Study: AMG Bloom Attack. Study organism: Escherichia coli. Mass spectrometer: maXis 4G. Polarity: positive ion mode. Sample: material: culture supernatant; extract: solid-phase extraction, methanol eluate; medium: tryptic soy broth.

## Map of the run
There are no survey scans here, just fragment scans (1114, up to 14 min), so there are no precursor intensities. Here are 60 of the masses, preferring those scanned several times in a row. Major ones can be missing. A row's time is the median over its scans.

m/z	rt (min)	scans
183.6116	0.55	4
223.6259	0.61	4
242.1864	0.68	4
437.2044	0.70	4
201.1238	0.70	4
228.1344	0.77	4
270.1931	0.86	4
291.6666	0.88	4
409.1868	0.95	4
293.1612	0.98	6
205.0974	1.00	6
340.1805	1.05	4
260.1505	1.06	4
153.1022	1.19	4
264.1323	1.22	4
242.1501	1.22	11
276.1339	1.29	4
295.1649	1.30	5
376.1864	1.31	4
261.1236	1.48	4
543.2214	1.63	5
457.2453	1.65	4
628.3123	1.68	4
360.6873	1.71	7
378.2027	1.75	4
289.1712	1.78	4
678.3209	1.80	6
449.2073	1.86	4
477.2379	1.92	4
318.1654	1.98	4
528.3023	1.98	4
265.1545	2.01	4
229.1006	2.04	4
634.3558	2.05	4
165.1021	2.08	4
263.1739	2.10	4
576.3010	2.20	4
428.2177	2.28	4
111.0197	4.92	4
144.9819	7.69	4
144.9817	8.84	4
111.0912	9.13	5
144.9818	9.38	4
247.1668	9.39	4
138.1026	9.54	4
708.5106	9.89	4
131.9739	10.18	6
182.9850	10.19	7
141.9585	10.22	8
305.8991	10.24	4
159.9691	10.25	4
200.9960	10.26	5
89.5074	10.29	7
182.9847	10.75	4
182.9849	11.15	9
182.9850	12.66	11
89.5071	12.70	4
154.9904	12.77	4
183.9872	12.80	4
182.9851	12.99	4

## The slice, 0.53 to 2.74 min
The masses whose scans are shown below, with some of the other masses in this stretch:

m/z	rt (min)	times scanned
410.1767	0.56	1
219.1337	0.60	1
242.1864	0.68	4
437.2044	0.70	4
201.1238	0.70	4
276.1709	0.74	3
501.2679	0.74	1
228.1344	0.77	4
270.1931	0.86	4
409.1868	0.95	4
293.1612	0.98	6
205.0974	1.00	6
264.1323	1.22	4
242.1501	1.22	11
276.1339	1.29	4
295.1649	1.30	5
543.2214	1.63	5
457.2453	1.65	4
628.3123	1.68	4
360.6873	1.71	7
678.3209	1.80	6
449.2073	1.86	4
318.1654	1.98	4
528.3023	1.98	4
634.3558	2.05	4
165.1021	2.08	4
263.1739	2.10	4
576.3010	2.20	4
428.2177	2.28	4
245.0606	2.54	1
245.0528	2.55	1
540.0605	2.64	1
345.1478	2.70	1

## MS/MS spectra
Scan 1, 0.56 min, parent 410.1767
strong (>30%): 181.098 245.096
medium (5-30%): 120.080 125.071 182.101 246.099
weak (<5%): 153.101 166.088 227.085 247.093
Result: Ion C19H28N3O5S+, likely [M+H]+ of C19H27N3O5S; structure open. Estimated probability 0.97. Class: Polypeptides.
Fragment ions: 120.080 C8H10N+; 125.071 C6H9N2O+; 181.098 C9H13N2O2+
Chance of each structure for C19H27N3O5S [M+H]+: CS(=O)CCC(NC(=O)C1CCCN1)C(=O)NC(Cc1ccccc1)C(=O)O (in silico) (15%); CS(=O)CCC(N)C(=O)N1CCCC1C(=O)NC(Cc1ccccc1)C(=O)O (in silico) (5%); other (80%)

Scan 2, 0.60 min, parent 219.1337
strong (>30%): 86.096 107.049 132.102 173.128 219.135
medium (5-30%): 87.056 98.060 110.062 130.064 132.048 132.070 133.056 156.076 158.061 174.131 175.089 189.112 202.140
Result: Ion C9H19N2O4+, likely [M+H]+ of C9H18N2O4; structure open. Estimated probability 0.94. Class: Carboxylic acids and derivatives.
Fragment ions: 86.096 C5H12N+; 87.056 C3H7N2O+; 98.060 C5H8NO+; 107.049 C7H7O+; 130.064 C9H8N+; 132.102 C6H14NO2+ (C3H5NO2 lost); 173.128 C8H17N2O2+ (CH2O2 lost); 219.135 precursor
Chance of each structure for C9H18N2O4 [M+H]+: Serylleucine, CC(C)CC(NC(=O)C(N)CO)C(=O)O (21%); CC(C)CC(NC(=O)C(O)CN)C(=O)O (4%); Ser-Ile, CCC(C)C(NC(=O)C(N)CO)C(=O)O (4%); other (71%)

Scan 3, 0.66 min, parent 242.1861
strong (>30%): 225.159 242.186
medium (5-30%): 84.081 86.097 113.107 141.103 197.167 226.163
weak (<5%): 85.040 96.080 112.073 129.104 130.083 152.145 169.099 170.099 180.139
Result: Ion C12H24N3O2+, likely [M+H]+ of C12H23N3O2; structure open. Estimated probability 0.74.
Fragment ions: 84.081 C5H10N+; 85.040 C3H5N2O+; 86.097 C5H12N+; 113.107 C6H13N2+; 141.103 C7H13N2O+; 152.145 C10H18N+ (C2H6N2O2 lost); 225.159 C12H21N2O2+ (NH3 lost); 242.186 precursor
Chance of each structure for C12H23N3O2 [M+H]+: 3-(4-aminobutyl)-6-(2-methylpropyl)piperazine-2,5-dione, CC(C)CC1NC(=O)C(CCCCN)NC1=O (40%); 3-(4-aminobutyl)-6-[(2S)-butan-2-yl]piperazine-2,5-dione, CCC(C)C1NC(=O)C(CCCCN)NC1=O (in silico) (10%); other (50%)

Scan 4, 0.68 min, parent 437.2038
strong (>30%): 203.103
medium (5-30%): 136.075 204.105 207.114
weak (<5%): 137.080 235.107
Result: Ion C20H29N4O7+, likely [M+H]+ of C20H28N4O7; structure open. Estimated probability 0.95. Class: Polypeptides.
Fragment ions: 136.075 C8H10NO+; 203.103 C8H15N2O4+; 207.114 C11H15N2O2+; 235.107 C12H15N2O3+
Chance of each structure for C20H28N4O7 [M+H]+: CC(N)C(=O)NC(Cc1ccc(O)cc1)C(=O)N1CCCC1C(=O)NC(CO)C(=O)O (in silico) (21%); other (79%)

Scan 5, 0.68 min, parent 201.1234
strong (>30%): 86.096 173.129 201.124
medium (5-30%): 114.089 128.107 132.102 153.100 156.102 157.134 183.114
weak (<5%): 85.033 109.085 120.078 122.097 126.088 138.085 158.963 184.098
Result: Ion formula C9H17N2O3+; adduct and structure open. Estimated probability 1.00.
Fragment ions: 86.096 C5H12N+; 122.097 C8H12N+ (CH5NO3 lost); 128.107 C7H14NO+ (C2H3NO2 lost); 132.102 C6H14NO2+ (C3H3NO lost); 156.102 C8H14NO2+ (CH3NO lost); 157.134 C8H17N2O+ (CO2 lost); 173.129 C8H17N2O2+ (CO lost); 183.114 C9H15N2O2+ (H2O lost); 184.098 C9H14NO3+ (NH3 lost); 201.124 precursor

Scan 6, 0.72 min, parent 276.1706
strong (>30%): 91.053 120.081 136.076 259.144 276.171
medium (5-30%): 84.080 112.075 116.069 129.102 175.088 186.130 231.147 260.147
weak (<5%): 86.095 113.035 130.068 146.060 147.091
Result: Ion formula C15H22N3O2+; adduct and structure open. Estimated probability 1.00. Class: Carboxylic acids and derivatives.
Fragment ions: 84.080 C5H10N+; 86.095 C5H12N+; 91.053 C7H7+; 112.075 C6H10NO+; 113.035 C4H5N2O2+; 116.069 C5H10NO2+; 120.081 C8H10N+; 129.102 C6H13N2O+; 136.076 C8H10NO+; 146.060 C9H8NO+; 147.091 C9H11N2+; 175.088 C10H11N2O+; 231.147 C14H19N2O+ (CH3NO lost); 259.144 C15H19N2O2+ (NH3 lost); 276.171 precursor
Chance of each structure for C15H21N3O2 [M+H]+: 3-(4-aminobutyl)-6-benzylpiperazine-2,5-dione, NCCCCC1NC(=O)C(Cc2ccccc2)NC1=O (41%); other (59%)

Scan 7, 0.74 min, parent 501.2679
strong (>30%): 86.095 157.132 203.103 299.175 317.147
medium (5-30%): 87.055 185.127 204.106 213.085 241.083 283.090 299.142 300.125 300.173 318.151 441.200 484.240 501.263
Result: Ion C21H37N6O8+, likely [M+H]+ of C21H36N6O8; structure open. Estimated probability 0.99. Class: Polypeptides.
Fragment ions: 86.095 C5H12N+; 87.055 C3H7N2O+; 157.132 C8H17N2O+; 185.127 C9H17N2O2+; 213.085 C9H13N2O4+; 299.142 C10H23N2O8+; 299.175 C18H23N2O2+; 300.173 C10H26N3O7+; 317.147 C12H21N4O6+; 441.200 C19H29N4O8+ (C2H8N2 lost); 484.240 C21H34N5O8+ (NH3 lost); 501.263 precursor

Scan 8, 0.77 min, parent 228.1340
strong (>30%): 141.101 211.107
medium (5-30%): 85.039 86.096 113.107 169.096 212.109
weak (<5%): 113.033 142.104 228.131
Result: Ion C10H18N3O3+, likely [M+H]+ of C10H17N3O3; structure open. Estimated probability 0.89. Class: Carboxylic acids and derivatives.
Fragment ions: 85.039 C3H5N2O+; 86.096 C5H12N+; 113.107 C6H13N2+; 141.101 C7H13N2O+ (C3H5NO2 lost); 169.096 C8H13N2O2+ (C2H5NO lost); 211.107 C10H15N2O3+ (NH3 lost); 228.131 precursor
Chance of each structure for C10H17N3O3 [M+H]+: Cordycedipeptide A, CCC(C)C1NC(=O)C(CC(N)=O)NC1=O (39%); CC(C)CC1NC(=O)C(CC(N)=O)NC1=O (20%); other (41%)

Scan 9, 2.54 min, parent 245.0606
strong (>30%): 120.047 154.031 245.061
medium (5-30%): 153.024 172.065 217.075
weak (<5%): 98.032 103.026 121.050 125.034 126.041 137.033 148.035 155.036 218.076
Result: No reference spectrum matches. Ranked ion formulas (unconfirmed): C9H14ClN4S+, score 0.26.

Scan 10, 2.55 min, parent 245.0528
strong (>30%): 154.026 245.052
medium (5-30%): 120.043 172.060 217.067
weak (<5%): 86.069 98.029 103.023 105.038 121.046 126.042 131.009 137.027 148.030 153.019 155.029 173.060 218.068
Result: Tentative composition C10H10N2NaO4+. Estimated probability 0.69.
Fragment ions: 153.019 C7H5O4+ (C3H5N2Na lost); 154.026 C8H5NNaO+ (C2H5NO3 lost); 245.052 precursor

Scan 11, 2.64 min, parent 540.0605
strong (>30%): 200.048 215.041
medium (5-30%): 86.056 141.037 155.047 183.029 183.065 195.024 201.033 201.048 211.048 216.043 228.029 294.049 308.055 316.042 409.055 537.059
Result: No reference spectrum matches. Ranked ion formulas (unconfirmed): C25H18NO11S+, score 0.14.

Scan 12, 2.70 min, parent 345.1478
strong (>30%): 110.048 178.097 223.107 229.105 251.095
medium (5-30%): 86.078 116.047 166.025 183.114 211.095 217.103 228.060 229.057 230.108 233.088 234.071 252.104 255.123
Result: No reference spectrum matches. Ranked ion formulas (unconfirmed): C15H25N2O5S+, score 0.13.

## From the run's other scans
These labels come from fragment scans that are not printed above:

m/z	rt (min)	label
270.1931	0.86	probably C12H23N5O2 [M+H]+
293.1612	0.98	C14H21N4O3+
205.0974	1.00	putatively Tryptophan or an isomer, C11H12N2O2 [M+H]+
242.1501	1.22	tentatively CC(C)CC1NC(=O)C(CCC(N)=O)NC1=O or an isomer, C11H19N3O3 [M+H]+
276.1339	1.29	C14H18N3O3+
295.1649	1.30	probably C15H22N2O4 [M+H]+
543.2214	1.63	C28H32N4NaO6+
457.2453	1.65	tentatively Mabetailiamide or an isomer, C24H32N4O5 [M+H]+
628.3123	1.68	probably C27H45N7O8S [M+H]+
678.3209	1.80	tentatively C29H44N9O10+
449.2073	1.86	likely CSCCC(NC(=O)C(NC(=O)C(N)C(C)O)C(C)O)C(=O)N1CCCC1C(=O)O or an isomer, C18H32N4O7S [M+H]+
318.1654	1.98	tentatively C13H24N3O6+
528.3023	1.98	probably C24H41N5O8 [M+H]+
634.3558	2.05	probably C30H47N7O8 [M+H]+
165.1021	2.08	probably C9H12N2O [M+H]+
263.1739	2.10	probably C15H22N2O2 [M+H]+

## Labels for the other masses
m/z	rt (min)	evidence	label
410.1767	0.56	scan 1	probably C19H27N3O5S [M+H]+
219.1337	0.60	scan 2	probably C9H18N2O4 [M+H]+
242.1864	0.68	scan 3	probably C12H23N3O2 [M+H]+
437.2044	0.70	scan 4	probably C20H28N4O7 [M+H]+
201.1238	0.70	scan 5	C9H17N2O3+
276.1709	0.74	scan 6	C15H22N3O2+
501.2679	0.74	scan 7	probably C21H36N6O8 [M+H]+
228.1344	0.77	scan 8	probably C10H17N3O3 [M+H]+
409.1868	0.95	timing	probably [2M+H]+ of the molecule that gives 205.0974 (putatively Tryptophan or an isomer)
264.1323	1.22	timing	probably [M+Na]+ of the molecule that gives 242.1501 (tentatively CC(C)CC1NC(=O)C(CCC(N)=O)NC1=O or an isomer)
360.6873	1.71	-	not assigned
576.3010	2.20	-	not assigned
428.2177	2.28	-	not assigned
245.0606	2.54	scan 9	not assigned
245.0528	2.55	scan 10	tentatively C10H10N2NaO4+
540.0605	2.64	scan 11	not assigned
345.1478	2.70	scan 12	not assigned

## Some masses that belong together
- At 1.00 min, 2 masses probably come from one molecule, putatively Tryptophan or an isomer (C11H12N2O2): 205.0974 [M+H]+ and 409.1868 [2M+H]+.
- At 1.22 min, 2 masses probably come from one molecule, tentatively CC(C)CC1NC(=O)C(CCC(N)=O)NC1=O or an isomer (C11H19N3O3): 242.1501 [M+H]+ and 264.1323 [M+Na]+.